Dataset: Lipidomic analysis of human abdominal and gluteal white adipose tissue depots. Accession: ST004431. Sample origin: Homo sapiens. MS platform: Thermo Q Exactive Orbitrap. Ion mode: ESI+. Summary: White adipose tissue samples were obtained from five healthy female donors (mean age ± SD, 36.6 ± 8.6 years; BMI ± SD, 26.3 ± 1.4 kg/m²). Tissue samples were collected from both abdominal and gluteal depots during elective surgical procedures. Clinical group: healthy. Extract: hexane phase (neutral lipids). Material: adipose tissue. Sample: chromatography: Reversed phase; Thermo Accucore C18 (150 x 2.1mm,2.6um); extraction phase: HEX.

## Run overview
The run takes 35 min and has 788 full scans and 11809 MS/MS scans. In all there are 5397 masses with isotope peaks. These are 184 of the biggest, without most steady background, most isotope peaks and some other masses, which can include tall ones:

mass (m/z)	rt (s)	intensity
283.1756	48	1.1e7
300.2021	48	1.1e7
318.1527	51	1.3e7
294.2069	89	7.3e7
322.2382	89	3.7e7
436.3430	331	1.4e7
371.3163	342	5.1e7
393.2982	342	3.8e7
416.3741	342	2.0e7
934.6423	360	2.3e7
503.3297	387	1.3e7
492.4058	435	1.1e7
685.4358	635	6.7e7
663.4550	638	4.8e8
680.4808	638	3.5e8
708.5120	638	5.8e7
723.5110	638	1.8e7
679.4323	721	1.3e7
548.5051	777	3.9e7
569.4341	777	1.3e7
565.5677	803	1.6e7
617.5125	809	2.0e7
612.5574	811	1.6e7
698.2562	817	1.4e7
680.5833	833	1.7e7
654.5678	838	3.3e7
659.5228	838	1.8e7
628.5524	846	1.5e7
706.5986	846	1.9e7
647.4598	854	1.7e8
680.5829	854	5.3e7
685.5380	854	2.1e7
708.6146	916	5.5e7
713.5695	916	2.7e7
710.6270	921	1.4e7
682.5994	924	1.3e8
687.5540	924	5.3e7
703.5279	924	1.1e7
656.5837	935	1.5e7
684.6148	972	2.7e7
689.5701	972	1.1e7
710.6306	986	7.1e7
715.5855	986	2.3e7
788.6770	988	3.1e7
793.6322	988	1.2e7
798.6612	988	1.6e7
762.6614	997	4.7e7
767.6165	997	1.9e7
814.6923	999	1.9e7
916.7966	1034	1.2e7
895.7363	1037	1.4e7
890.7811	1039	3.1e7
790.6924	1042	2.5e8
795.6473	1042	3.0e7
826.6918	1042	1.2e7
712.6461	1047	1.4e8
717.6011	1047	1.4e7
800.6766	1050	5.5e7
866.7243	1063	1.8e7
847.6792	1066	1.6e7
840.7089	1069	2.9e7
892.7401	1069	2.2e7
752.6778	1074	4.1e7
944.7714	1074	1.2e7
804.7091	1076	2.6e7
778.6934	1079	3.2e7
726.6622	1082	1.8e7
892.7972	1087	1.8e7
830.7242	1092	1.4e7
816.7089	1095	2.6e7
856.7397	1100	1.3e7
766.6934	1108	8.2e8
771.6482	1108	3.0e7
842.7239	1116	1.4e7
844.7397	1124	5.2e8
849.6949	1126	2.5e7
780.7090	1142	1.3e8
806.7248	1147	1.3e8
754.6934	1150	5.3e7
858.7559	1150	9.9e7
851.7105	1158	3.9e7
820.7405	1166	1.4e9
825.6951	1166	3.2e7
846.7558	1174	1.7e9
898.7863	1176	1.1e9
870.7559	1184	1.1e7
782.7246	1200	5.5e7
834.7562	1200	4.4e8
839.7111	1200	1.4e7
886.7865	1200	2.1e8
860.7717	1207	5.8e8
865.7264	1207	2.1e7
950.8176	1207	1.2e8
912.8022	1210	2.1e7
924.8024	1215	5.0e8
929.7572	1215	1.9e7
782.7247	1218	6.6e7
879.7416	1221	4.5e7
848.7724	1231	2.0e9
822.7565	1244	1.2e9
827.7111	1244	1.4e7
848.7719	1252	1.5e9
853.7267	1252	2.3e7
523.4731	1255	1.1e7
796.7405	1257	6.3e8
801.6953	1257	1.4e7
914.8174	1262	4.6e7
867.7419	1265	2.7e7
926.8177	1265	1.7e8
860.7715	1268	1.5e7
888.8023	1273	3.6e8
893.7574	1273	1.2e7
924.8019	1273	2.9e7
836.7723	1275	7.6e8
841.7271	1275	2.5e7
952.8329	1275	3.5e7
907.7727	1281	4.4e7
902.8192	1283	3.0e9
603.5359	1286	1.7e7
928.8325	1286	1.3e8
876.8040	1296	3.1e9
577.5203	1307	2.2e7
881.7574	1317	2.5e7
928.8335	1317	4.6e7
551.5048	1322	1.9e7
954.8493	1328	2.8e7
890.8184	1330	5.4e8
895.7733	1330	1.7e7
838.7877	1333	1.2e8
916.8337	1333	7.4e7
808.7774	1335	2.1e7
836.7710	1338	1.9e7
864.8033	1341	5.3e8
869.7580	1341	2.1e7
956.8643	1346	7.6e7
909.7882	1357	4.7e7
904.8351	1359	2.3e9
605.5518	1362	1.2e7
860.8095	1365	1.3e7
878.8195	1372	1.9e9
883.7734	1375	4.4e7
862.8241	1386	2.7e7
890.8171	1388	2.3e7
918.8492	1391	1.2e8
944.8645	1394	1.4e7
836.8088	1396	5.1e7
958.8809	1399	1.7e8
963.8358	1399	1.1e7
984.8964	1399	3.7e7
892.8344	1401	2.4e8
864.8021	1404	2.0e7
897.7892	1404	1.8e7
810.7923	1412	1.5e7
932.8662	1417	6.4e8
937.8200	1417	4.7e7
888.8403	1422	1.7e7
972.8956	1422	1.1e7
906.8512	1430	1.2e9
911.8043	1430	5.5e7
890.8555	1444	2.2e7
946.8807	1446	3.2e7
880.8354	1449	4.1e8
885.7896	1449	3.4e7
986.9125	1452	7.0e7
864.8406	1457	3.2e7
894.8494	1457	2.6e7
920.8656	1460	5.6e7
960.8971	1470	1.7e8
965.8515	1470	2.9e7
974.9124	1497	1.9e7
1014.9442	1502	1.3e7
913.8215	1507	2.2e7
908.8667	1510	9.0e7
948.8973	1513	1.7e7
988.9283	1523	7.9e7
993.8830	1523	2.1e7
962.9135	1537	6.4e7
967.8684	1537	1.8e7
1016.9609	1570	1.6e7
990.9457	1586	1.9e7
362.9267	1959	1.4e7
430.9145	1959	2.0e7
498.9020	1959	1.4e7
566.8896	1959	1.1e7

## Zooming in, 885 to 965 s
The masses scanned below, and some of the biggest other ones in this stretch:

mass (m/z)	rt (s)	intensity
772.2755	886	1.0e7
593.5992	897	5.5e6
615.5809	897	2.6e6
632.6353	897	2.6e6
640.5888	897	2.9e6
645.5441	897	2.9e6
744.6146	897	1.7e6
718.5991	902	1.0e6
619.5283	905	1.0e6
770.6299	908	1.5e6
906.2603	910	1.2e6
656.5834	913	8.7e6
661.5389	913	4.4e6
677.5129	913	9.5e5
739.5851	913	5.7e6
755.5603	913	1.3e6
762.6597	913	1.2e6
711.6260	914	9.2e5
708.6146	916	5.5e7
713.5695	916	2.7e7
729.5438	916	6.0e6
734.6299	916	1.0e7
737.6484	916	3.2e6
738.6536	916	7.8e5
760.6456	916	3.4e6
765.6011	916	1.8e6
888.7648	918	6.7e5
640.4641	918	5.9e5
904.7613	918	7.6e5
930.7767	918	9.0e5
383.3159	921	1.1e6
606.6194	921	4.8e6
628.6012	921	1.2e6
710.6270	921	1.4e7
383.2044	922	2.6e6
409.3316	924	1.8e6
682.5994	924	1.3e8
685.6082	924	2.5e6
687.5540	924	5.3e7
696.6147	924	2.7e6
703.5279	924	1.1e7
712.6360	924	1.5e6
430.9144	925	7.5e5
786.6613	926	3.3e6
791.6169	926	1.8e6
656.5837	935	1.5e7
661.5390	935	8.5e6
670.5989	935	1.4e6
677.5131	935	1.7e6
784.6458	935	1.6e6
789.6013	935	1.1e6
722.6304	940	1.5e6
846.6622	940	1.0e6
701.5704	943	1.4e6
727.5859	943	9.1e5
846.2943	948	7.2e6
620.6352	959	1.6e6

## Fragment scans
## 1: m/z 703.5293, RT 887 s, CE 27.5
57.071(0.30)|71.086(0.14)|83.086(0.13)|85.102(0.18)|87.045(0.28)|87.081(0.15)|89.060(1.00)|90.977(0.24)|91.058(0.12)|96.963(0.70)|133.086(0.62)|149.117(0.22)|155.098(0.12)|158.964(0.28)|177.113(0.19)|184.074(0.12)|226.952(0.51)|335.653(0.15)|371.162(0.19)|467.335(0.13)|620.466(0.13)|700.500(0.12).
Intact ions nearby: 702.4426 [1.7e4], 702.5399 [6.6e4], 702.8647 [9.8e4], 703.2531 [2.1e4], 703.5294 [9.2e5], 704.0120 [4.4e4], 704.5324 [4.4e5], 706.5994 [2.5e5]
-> Ion formula C41H76KO6+; adduct and structure open. Another ion of the same compound would help confirm this.

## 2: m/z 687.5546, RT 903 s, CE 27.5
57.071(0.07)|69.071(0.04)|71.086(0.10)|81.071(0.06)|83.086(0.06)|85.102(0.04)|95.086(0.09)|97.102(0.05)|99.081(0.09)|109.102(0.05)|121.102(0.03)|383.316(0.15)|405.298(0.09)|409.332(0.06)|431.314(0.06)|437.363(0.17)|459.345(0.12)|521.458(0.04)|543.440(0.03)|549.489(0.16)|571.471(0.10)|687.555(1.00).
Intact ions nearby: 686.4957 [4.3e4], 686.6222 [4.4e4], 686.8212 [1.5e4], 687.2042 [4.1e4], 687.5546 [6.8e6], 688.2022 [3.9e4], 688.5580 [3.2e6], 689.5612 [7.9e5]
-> This mass peaks at the same time as that of scan 1, and together they fit one molecule, C41H76O6, as [M+K]+ there and [M+Na]+ here. The ion is then C41H76NaO6+.
Peak assignments: 57.071: C4H9+ | 69.071: C5H9+ | 71.086: C5H11+ | 81.071: C6H9+ | 83.086: C6H11+ | 85.102: C6H13+ | 95.086: C7H11+ | 97.102: C7H13+ | 99.081: C6H11O+ | 109.102: C8H13+ | 405.298: C23H42NaO4+ | 431.314: C25H44NaO4+ | 459.345: C27H48NaO4+ | 543.440: C33H60NaO4+ loss of C8H16O2 | 571.471: C35H64NaO4+ loss of C6H12O2 | 687.555: C41H76NaO6+ precursor

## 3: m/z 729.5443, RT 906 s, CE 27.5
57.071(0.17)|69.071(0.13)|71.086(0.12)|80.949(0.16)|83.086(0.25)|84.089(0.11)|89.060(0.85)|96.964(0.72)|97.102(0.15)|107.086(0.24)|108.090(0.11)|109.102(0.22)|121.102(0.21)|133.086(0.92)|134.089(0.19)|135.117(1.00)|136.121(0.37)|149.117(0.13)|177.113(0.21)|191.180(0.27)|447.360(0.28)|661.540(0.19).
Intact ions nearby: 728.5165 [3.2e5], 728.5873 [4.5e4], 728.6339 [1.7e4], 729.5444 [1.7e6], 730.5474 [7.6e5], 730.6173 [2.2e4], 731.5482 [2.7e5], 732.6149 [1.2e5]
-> Ion formula probably C43H78KO6+.
Peak assignments: 57.071: C4H9+ | 69.071: C5H9+ | 71.086: C5H11+ | 83.086: C6H11+ | 97.102: C7H13+ | 107.086: C8H11+ | 109.102: C8H13+ | 191.180: C14H23+

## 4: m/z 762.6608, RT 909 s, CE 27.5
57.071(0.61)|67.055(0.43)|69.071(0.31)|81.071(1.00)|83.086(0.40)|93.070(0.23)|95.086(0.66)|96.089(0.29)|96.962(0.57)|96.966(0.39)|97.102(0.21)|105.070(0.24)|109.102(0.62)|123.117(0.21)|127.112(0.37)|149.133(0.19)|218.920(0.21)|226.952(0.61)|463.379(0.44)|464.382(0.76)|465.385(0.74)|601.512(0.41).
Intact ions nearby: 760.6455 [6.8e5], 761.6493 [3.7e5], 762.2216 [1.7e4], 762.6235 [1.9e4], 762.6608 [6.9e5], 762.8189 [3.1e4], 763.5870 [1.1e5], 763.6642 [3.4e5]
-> Ion formula probably C47H88NO6+.
Peak assignments: 57.071: C4H9+ | 67.055: C5H7+ | 69.071: C5H9+ | 81.071: C6H9+ | 83.086: C6H11+ | 93.070: C7H9+ | 95.086: C7H11+ | 97.102: C7H13+ | 105.070: C8H9+ | 109.102: C8H13+ | 127.112: C8H15O+ | 463.379: C29H51O4+ | 465.385: C28H51NO4+•

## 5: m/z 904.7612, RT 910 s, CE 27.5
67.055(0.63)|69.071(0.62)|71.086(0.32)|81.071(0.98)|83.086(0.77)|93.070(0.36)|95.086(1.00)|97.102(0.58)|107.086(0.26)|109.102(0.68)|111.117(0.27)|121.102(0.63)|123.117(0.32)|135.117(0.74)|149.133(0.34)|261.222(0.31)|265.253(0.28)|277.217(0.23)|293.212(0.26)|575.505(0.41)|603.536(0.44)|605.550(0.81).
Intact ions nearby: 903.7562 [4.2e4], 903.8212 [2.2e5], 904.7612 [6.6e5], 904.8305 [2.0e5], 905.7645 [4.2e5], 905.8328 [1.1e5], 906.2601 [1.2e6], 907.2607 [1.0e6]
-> Ion formula probably C55H102NO8+. The call may need more than this one scan.
Peak assignments: 67.055: C5H7+ | 69.071: C5H9+ | 71.086: C5H11+ | 81.071: C6H9+ | 83.086: C6H11+ | 93.070: C7H9+ | 95.086: C7H11+ | 97.102: C7H13+ | 107.086: C8H11+ | 109.102: C8H13+ | 111.117: C8H15+ | 261.222: C18H29O+ | 265.253: C18H33O+ | 277.217: C18H29O2+ | 293.212: C18H29O3+ | 575.505: C37H67O4+ | 603.536: C39H71O4+

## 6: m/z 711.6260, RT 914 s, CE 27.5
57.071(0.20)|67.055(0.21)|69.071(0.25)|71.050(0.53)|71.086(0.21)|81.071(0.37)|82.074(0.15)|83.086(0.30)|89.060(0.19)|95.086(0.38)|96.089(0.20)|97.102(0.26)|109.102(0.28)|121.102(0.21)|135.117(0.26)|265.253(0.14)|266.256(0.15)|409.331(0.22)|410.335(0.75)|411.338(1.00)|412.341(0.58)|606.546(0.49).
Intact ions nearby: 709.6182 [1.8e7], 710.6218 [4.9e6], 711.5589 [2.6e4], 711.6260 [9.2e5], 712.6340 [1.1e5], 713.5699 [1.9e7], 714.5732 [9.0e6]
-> Ion formula probably C42H83N2O6+. Another ion of the same compound would help confirm this.

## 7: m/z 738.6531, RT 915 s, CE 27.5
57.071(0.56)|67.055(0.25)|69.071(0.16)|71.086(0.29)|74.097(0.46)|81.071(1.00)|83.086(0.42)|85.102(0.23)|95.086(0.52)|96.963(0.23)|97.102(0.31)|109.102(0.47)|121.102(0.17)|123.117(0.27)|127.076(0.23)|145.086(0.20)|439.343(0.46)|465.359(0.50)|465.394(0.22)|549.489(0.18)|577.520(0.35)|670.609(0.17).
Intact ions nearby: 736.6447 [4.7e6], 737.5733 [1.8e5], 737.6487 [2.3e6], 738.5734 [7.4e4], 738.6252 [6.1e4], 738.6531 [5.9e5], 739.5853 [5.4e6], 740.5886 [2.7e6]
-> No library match. No formula scored well. Small ions: 127.076 C7H11O2+, 109.102 C8H13+, 97.102 C7H13+, 95.086 C7H11+, 85.102 C6H13+, 83.086 C6H11+, 81.071 C6H9+, 74.097 C4H12N+, 71.086 C5H11+, 69.071 C5H9+, 67.055 C5H7+, 57.071 C4H9+.

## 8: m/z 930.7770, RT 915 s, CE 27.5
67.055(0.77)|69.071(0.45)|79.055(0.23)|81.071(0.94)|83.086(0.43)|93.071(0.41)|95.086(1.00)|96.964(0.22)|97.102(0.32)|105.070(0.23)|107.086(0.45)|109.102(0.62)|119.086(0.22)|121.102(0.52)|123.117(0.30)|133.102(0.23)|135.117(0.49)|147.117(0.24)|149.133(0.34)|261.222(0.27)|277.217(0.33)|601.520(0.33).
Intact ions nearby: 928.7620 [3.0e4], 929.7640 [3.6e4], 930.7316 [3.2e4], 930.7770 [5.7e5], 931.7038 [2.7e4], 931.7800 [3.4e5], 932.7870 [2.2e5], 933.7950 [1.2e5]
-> C57H104NO8+; most likely C57H100O8 as [M+NH4]+. No structure assigned.
Peak assignments: 67.055: C5H7+ | 69.071: C5H9+ | 79.055: C6H7+ | 81.071: C6H9+ | 83.086: C6H11+ | 93.071: C7H9+ | 95.086: C7H11+ | 97.102: C7H13+ | 105.070: C8H9+ | 107.086: C8H11+ | 109.102: C8H13+ | 119.086: C9H11+ | 133.102: C10H13+ | 147.117: C11H15+ | 261.222: C18H29O+ | 277.217: C18H29O2+ | 601.520: C39H69O4+

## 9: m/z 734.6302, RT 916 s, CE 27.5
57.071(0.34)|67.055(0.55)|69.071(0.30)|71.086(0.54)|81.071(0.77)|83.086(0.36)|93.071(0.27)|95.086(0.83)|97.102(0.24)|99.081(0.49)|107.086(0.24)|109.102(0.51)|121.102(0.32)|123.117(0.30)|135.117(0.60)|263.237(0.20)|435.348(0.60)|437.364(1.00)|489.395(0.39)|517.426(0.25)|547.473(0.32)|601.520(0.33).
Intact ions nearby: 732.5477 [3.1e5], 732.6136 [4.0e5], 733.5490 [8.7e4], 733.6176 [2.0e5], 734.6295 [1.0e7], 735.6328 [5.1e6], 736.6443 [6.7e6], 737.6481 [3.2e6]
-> [M+NH4]+ of TG 42:3, C45H80O6 (rule-based lipid annotation).
Peak assignments: 57.071: C4H9+ | 67.055: C5H7+ | 69.071: C5H9+ | 71.086: C5H11+ | 81.071: C6H9+ | 83.086: C6H11+ | 93.071: C7H9+ | 95.086: C7H11+ | 97.102: C7H13+ | 99.081: C6H11O+ | 107.086: C8H11+ | 109.102: C8H13+ | 263.237: C18H31O+ | 435.348: C27H47O4+ | 437.364: C27H49O4+ | 489.395: C31H53O4+ | 517.426: C33H57O4+ | 547.473: C35H63O4+ loss of C10H21NO2 | 601.520: C39H69O4+ loss of C6H15NO2

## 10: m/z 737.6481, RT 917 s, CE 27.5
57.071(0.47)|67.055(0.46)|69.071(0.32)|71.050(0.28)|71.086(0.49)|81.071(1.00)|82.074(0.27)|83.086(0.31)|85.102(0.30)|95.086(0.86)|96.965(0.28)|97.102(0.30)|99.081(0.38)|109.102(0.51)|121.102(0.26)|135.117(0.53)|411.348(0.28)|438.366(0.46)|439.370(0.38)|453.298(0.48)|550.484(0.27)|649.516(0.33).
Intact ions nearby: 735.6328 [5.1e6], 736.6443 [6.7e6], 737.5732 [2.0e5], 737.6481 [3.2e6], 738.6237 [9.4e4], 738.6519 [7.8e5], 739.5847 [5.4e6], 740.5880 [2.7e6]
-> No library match. Formula candidates: C49H85O4+, score 0.21. Small ions: 109.102 C8H13+, 99.081 C6H11O+, 97.102 C7H13+, 95.086 C7H11+, 85.102 C6H13+, 83.086 C6H11+, 81.071 C6H9+, 71.086 C5H11+, 71.050 C4H7O+, 69.071 C5H9+, 67.055 C5H7+.

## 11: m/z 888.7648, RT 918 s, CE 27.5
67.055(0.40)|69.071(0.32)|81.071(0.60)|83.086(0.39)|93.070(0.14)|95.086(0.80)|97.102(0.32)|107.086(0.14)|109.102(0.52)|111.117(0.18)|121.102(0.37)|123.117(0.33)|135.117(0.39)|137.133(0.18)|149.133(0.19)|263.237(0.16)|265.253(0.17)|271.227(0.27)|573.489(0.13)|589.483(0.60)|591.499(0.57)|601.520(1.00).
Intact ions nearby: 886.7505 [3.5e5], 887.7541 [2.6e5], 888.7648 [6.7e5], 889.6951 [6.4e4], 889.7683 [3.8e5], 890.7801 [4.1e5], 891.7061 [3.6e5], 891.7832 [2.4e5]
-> Ion formula probably C55H102NO7+.
Peak assignments: 67.055: C5H7+ | 69.071: C5H9+ | 81.071: C6H9+ | 83.086: C6H11+ | 93.070: C7H9+ | 95.086: C7H11+ | 97.102: C7H13+ | 107.086: C8H11+ | 109.102: C8H13+ | 111.117: C8H15+ | 263.237: C18H31O+ | 265.253: C18H33O+ | 271.227: C16H31O3+ | 573.489: C37H65O4+ | 591.499: C37H67O5+ | 601.520: C39H69O4+

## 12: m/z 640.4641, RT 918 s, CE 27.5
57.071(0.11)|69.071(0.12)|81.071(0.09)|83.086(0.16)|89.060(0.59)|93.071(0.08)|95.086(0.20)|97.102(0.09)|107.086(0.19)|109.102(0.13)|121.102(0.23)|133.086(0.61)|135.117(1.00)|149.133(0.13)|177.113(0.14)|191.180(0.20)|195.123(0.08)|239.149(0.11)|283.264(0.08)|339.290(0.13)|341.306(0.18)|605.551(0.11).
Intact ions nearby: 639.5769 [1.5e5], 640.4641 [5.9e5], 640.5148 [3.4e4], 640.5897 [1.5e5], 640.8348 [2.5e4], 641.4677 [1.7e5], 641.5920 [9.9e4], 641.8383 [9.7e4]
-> Ion formula probably C32H66NO11+. The call may need more than this one scan.
Peak assignments: 57.071: C4H9+ | 69.071: C5H9+ | 81.071: C6H9+ | 83.086: C6H11+ | 89.060: C4H9O2+ | 93.071: C7H9+ | 95.086: C7H11+ | 97.102: C7H13+ | 107.086: C8H11+ | 109.102: C8H13+ | 133.086: C6H13O3+ | 177.113: C8H17O4+ | 191.180: C14H23+ | 195.123: C8H19O5+ | 283.264: C18H35O2+ | 341.306: C21H41O3+

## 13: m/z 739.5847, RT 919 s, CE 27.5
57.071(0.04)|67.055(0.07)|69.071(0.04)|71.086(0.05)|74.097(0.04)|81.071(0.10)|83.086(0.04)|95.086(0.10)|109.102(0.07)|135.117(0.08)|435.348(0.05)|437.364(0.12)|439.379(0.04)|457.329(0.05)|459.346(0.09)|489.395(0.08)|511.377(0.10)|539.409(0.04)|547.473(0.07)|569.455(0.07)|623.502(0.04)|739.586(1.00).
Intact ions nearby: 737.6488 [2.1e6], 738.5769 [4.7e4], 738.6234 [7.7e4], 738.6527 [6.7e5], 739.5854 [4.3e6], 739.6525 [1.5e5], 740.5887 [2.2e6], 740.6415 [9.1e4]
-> Appears at about the same time as scan 9, and the two masses fit one molecule, C45H80O6, as [M+NH4]+ there and [M+Na]+ here. So this ion is probably C45H80NaO6+.
Peak assignments: 57.071: C4H9+ | 67.055: C5H7+ | 69.071: C5H9+ | 71.086: C5H11+ | 81.071: C6H9+ | 83.086: C6H11+ | 95.086: C7H11+ | 109.102: C8H13+ | 459.346: C27H48NaO4+ | 511.377: C31H52NaO4+ | 539.409: C33H56NaO4+ | 569.455: C35H62NaO4+ loss of C10H18O2 | 623.502: C39H68NaO4+ loss of C6H12O2 | 739.586: C45H80NaO6+ precursor

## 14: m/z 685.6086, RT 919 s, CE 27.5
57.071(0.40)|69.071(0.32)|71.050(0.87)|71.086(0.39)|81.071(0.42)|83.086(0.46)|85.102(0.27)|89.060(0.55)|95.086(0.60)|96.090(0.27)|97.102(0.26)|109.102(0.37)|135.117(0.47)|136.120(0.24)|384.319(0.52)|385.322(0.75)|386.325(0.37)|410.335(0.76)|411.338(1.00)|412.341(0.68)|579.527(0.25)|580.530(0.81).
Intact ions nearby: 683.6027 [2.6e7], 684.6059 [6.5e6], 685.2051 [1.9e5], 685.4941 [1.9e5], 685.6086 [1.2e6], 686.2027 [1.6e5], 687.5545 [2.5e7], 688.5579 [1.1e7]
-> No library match. No formula scored well. Small ions: 109.102 C8H13+, 97.102 C7H13+, 95.086 C7H11+, 89.060 C4H9O2+, 85.102 C6H13+, 83.086 C6H11+, 81.071 C6H9+, 71.086 C5H11+, 71.050 C4H7O+, 69.071 C5H9+, 57.071 C4H9+. Often a marker: 89.060 (polyethylene glycol unit); isomers are possible.

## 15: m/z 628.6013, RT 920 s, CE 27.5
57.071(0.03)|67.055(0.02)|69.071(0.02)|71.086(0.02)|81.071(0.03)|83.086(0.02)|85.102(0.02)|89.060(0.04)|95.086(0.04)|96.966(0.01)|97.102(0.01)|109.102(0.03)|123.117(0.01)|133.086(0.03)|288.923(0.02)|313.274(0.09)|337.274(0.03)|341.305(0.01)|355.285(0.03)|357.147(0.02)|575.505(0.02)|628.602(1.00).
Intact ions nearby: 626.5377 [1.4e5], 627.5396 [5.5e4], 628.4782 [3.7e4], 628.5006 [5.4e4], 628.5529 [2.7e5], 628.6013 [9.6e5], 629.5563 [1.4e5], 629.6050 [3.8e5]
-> Ion formula C40H79NNaO2+; adduct and structure open. Class: Sphingolipids. Another ion of the same compound would help confirm this.
Peak assignments: 57.071: C4H9+ | 67.055: C5H7+ | 69.071: C5H9+ | 71.086: C5H11+ | 81.071: C6H9+ | 83.086: C6H11+ | 85.102: C6H13+ | 95.086: C7H11+ | 97.102: C7H13+ | 109.102: C8H13+ | 628.602: C40H79NNaO2+ precursor

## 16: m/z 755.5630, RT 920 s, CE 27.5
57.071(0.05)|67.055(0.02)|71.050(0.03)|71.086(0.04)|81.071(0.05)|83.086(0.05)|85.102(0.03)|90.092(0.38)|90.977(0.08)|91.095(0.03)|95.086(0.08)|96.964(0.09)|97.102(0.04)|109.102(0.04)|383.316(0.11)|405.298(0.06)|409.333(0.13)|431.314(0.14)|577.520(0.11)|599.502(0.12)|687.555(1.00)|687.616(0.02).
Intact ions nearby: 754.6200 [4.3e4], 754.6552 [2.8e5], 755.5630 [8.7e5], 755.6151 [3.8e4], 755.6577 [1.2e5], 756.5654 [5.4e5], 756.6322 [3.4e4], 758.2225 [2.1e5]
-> Appears at about the same time as scan 9, and together they fit one molecule, C45H80O6, as [M+NH4]+ there and [M+K]+ here. So this ion is probably C45H80KO6+.

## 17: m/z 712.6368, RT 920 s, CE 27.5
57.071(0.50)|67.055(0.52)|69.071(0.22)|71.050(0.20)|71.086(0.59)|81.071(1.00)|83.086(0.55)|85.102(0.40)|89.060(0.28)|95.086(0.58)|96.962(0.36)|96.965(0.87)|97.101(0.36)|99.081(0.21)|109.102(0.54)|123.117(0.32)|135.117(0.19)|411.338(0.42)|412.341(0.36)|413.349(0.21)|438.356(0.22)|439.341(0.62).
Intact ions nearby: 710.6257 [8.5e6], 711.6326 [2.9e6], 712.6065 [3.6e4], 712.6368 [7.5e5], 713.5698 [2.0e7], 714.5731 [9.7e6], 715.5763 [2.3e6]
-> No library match. No formula scored well. Small ions: 109.102 C8H13+, 99.081 C6H11O+, 97.101 C7H13+, 95.086 C7H11+, 89.060 C4H9O2+, 85.102 C6H13+, 83.086 C6H11+, 81.071 C6H9+, 71.086 C5H11+, 71.050 C4H7O+, 69.071 C5H9+, 67.055 C5H7+, 57.071 C4H9+. Often a marker: 89.060 (polyethylene glycol unit); isomers are possible.

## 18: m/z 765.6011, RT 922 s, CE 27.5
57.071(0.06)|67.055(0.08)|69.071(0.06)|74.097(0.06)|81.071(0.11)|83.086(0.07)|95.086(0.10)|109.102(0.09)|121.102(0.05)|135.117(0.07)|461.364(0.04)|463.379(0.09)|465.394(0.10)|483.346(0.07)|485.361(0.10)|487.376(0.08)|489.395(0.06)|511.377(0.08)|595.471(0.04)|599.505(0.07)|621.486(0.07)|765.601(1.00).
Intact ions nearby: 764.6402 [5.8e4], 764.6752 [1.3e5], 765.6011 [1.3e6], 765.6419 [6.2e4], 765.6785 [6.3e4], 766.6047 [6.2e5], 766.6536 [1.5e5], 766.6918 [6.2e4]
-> Ion formula probably C47H82NaO6+.
Peak assignments: 57.071: C4H9+ | 67.055: C5H7+ | 69.071: C5H9+ | 81.071: C6H9+ | 83.086: C6H11+ | 95.086: C7H11+ | 109.102: C8H13+ | 465.394: C27H54NaO4+ | 483.346: C29H48NaO4+ | 485.361: C29H50NaO4+ | 511.377: C31H52NaO4+ | 595.471: C37H64NaO4+ loss of C10H18O2 | 765.601: C47H82NaO6+ precursor

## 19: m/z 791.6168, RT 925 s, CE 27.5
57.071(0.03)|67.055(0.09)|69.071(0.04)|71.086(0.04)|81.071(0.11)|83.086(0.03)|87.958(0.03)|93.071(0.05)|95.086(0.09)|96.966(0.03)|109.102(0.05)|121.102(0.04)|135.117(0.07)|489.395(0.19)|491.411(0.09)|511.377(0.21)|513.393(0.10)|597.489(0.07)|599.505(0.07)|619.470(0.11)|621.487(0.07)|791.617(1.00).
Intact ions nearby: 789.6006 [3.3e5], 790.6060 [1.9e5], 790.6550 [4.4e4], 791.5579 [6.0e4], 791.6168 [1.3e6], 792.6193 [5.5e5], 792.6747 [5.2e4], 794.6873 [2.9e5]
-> Ion formula probably C49H84NaO6+.
Peak assignments: 57.071: C4H9+ | 67.055: C5H7+ | 69.071: C5H9+ | 71.086: C5H11+ | 81.071: C6H9+ | 83.086: C6H11+ | 93.071: C7H9+ | 95.086: C7H11+ | 109.102: C8H13+ | 511.377: C31H52NaO4+ | 513.393: C31H54NaO4+ | 621.487: C39H66NaO4+ loss of C10H18O2 | 791.617: C49H84NaO6+ precursor

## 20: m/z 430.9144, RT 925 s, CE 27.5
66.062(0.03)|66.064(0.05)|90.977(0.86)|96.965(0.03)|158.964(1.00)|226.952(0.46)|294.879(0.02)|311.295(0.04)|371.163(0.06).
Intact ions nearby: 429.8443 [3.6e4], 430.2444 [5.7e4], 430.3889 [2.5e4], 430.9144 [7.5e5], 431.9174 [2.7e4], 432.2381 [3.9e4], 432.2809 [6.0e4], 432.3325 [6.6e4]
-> Reads as salt cluster ion.

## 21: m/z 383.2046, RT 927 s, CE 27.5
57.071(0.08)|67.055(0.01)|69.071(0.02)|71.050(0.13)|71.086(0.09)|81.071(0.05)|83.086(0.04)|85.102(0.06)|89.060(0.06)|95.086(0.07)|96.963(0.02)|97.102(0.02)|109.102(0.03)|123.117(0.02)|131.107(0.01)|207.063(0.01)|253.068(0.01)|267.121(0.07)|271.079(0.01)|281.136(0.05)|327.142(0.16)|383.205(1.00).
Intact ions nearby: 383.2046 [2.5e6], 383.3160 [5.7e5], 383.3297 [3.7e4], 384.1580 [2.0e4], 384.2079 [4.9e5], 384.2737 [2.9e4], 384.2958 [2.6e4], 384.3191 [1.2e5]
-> Tentatively Tributyl citrate, CCCCOC(=O)CC(O)(CC(=O)OCCCC)C(=O)OCCCC (C18H32O7, [M+Na]+). Class: Carboxylic acids and derivatives.
Candidates for C18H32O7 [M+Na]+, with the chance of each: Tributyl citrate, CCCCOC(=O)CC(O)(CC(=O)OCCCC)C(=O)OCCCC: 51% | tris(2-methylpropyl) 2-hydroxypropane-1,2,3-tricarboxylate, CC(C)COC(=O)CC(O)(CC(=O)OCC(C)C)C(=O)OCC(C)C: 14% | something else: 35%
Peak assignments: 57.071: C4H9+ | 67.055: C5H7+ | 69.071: C5H9+ | 71.050: C4H7O+ | 71.086: C5H11+ | 81.071: C6H9+ | 83.086: C6H11+ | 85.102: C6H13+ | 89.060: C4H9O2+ | 95.086: C7H11+ | 97.102: C7H13+ | 109.102: C8H13+ | 131.107: C7H15O2+ | 207.063: C9H12NaO4+ loss of C9H20O3 | 267.121: C12H20NaO5+ loss of C6H12O2 | 271.079: C10H16NaO7+ loss of C8H16 | 281.136: C13H22NaO5+ loss of C5H10O2 | 327.142: C14H24NaO7+ loss of C4H8 | 383.205: C18H32NaO7+ precursor

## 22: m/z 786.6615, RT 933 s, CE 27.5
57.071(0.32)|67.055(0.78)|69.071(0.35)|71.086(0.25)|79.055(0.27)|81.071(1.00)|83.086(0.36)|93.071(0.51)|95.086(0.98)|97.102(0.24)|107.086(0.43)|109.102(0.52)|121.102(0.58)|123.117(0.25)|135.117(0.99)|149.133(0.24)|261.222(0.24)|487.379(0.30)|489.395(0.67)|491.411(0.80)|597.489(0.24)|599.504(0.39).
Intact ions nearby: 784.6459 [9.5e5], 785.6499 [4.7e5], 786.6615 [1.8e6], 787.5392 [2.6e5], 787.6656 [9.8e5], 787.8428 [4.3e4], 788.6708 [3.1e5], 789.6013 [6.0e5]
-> triacylglycerol; TG 46:5; C49H84O6; [M+NH4]+. Only the total of carbons and double bonds is known.
Peak assignments: 57.071: C4H9+ | 67.055: C5H7+ | 69.071: C5H9+ | 71.086: C5H11+ | 79.055: C6H7+ | 81.071: C6H9+ | 83.086: C6H11+ | 93.071: C7H9+ | 95.086: C7H11+ | 97.102: C7H13+ | 107.086: C8H11+ | 109.102: C8H13+ | 261.222: C18H29O+ | 487.379: C31H51O4+ | 489.395: C31H53O4+ | 491.411: C31H55O4+ | 597.489: C39H65O4+ loss of C10H23NO2 | 599.504: C39H67O4+ loss of C10H21NO2

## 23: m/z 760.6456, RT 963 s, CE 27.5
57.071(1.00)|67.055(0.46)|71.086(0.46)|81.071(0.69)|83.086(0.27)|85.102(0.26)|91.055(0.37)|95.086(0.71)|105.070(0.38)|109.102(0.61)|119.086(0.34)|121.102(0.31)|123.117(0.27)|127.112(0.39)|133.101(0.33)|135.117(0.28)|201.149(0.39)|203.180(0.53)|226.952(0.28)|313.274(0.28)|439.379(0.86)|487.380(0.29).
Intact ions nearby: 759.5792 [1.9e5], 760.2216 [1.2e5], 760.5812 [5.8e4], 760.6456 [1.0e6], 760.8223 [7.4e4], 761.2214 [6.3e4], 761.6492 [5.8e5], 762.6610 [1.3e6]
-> C47H86NO6+; most likely C47H82O6 as [M+NH4]+. No structure assigned. Class: Glycerolipids.
Peak assignments: 57.071: C4H9+ | 67.055: C5H7+ | 71.086: C5H11+ | 81.071: C6H9+ | 83.086: C6H11+ | 85.102: C6H13+ | 91.055: C7H7+ | 95.086: C7H11+ | 105.070: C8H9+ | 109.102: C8H13+ | 119.086: C9H11+ | 127.112: C8H15O+ | 133.101: C10H13+ | 201.149: C11H21O3+ | 203.180: C15H23+ | 313.274: C19H37O3+ | 439.379: C27H51O4+ | 487.380: C31H51O4+

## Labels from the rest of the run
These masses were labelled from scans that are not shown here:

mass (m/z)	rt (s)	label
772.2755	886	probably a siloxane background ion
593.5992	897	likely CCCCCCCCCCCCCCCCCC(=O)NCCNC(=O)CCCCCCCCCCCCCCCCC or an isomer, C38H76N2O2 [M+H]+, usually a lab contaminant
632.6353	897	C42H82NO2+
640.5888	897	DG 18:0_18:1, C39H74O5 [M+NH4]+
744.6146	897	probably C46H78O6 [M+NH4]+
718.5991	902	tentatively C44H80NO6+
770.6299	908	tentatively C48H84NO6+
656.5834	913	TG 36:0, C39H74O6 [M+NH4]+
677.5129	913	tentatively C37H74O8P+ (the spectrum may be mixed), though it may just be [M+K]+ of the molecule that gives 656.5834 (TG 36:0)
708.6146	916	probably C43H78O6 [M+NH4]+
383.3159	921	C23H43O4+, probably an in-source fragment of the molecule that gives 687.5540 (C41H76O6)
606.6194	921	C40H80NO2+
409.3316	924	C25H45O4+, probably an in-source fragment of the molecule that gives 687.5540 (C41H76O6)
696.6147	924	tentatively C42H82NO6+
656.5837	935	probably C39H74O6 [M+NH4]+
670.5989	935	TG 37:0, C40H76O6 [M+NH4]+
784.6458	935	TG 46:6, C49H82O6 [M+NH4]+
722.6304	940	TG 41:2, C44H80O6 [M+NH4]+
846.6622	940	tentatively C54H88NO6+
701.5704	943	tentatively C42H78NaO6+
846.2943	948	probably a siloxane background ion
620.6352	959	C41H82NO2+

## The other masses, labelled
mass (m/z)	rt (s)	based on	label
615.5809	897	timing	probably [M+Na]+ of the molecule that gives 593.5992 (C38H76N2O2), usually a lab contaminant
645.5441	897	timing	probably [M+Na]+ of the molecule that gives 640.5888 (DG 18:0_18:1)
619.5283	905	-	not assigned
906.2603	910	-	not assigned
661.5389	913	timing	probably [M+Na]+ of the molecule that gives 656.5834 (TG 36:0)
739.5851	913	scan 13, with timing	probably [M+Na]+ of the molecule that gives 734.6299 (TG 42:3)
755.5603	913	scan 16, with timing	probably [M+K]+ of the molecule that gives 734.6299 (TG 42:3)
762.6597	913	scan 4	tentatively C47H88NO6+
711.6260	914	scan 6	tentatively C42H83N2O6+
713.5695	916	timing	probably [M+Na]+ of the molecule that gives 708.6146 (C43H78O6)
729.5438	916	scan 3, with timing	probably [M+K]+ of the molecule that gives 708.6146 (C43H78O6)
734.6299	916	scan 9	TG 42:3, C45H80O6 [M+NH4]+
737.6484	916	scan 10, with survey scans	probably an isotope peak of 736.6442
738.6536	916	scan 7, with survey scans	probably an isotope peak of 736.6442
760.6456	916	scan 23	probably C47H82O6 [M+NH4]+
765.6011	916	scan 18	tentatively C47H82NaO6+
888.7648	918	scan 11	tentatively C55H102NO7+
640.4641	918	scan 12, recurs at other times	tentatively C32H66NO11+ (perhaps background, or a peak's tail)
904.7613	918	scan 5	tentatively C55H102NO8+
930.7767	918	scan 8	probably C57H100O8 [M+NH4]+
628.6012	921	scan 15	probably C40H79NNaO2+
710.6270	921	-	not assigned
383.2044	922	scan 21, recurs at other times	tentatively Tributyl citrate, C18H32O7 [M+Na]+, usually a lab contaminant (perhaps background, or a peak's tail)
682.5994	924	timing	probably [M+NH4]+ of the molecule that gives 687.5540 (C41H76O6)
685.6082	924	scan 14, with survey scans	probably an isotope peak of 682.5994
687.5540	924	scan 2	probably C41H76O6 [M+Na]+
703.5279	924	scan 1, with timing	probably [M+K]+ of the molecule that gives 687.5540 (C41H76O6)
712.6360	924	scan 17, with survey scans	probably an isotope peak of 710.6270
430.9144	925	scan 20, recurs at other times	probably a salt cluster ion (perhaps background, or a peak's tail)
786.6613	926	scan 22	TG 46:5, C49H84O6 [M+NH4]+
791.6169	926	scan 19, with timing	probably [M+Na]+ of the molecule that gives 786.6613 (TG 46:5)
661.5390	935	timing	probably [M+Na]+ of the molecule that gives 656.5837 (C39H74O6)
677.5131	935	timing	probably [M+K]+ of the molecule that gives 656.5837 (C39H74O6)
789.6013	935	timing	probably [M+Na]+ of the molecule that gives 784.6458 (TG 46:6)
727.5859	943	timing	probably [M+Na]+ of the molecule that gives 722.6304 (TG 41:2)

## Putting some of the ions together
- At 897 s, 2 masses probably come from one molecule, likely CCCCCCCCCCCCCCCCCC(=O)NCCNC(=O)CCCCCCCCCCCCCCCCC or an isomer (C38H76N2O2), usually a lab contaminant: 593.5992 [M+H]+ and 615.5809 [M+Na]+.
- At 897 s, 2 masses probably come from one molecule, DG 18:0_18:1 (C39H74O5): 640.5888 [M+NH4]+ and 645.5441 [M+Na]+.
- At 913 s, 2 masses probably come from one molecule, TG 36:0 (C39H74O6): 656.5834 [M+NH4]+ and 661.5389 [M+Na]+.
- At 916 s, 3 masses probably come from one molecule, TG 42:3 (C45H80O6): 734.6299 [M+NH4]+, 739.5851 [M+Na]+ and 755.5603 [M+K]+.
- At 916 s, 3 masses probably come from one molecule, C43H78O6: 708.6146 [M+NH4]+, 713.5695 [M+Na]+ and 729.5438 [M+K]+.
- At 924 s, 5 masses probably come from one molecule, C41H76O6: 687.5540 [M+Na]+, 682.5994 [M+NH4]+, 703.5279 [M+K]+, 383.3159 fragment and 409.3316 fragment.
- At 926 s, 2 masses probably come from one molecule, TG 46:5 (C49H84O6): 786.6613 [M+NH4]+ and 791.6169 [M+Na]+.
- At 935 s, 2 masses probably come from one molecule, TG 46:6 (C49H82O6): 784.6458 [M+NH4]+ and 789.6013 [M+Na]+.
- At 935 s, 3 masses probably come from one molecule, C39H74O6: 656.5837 [M+NH4]+, 661.5390 [M+Na]+ and 677.5131 [M+K]+.
- At 940 s, 2 masses probably come from one molecule, TG 41:2 (C44H80O6): 722.6304 [M+NH4]+ and 727.5859 [M+Na]+.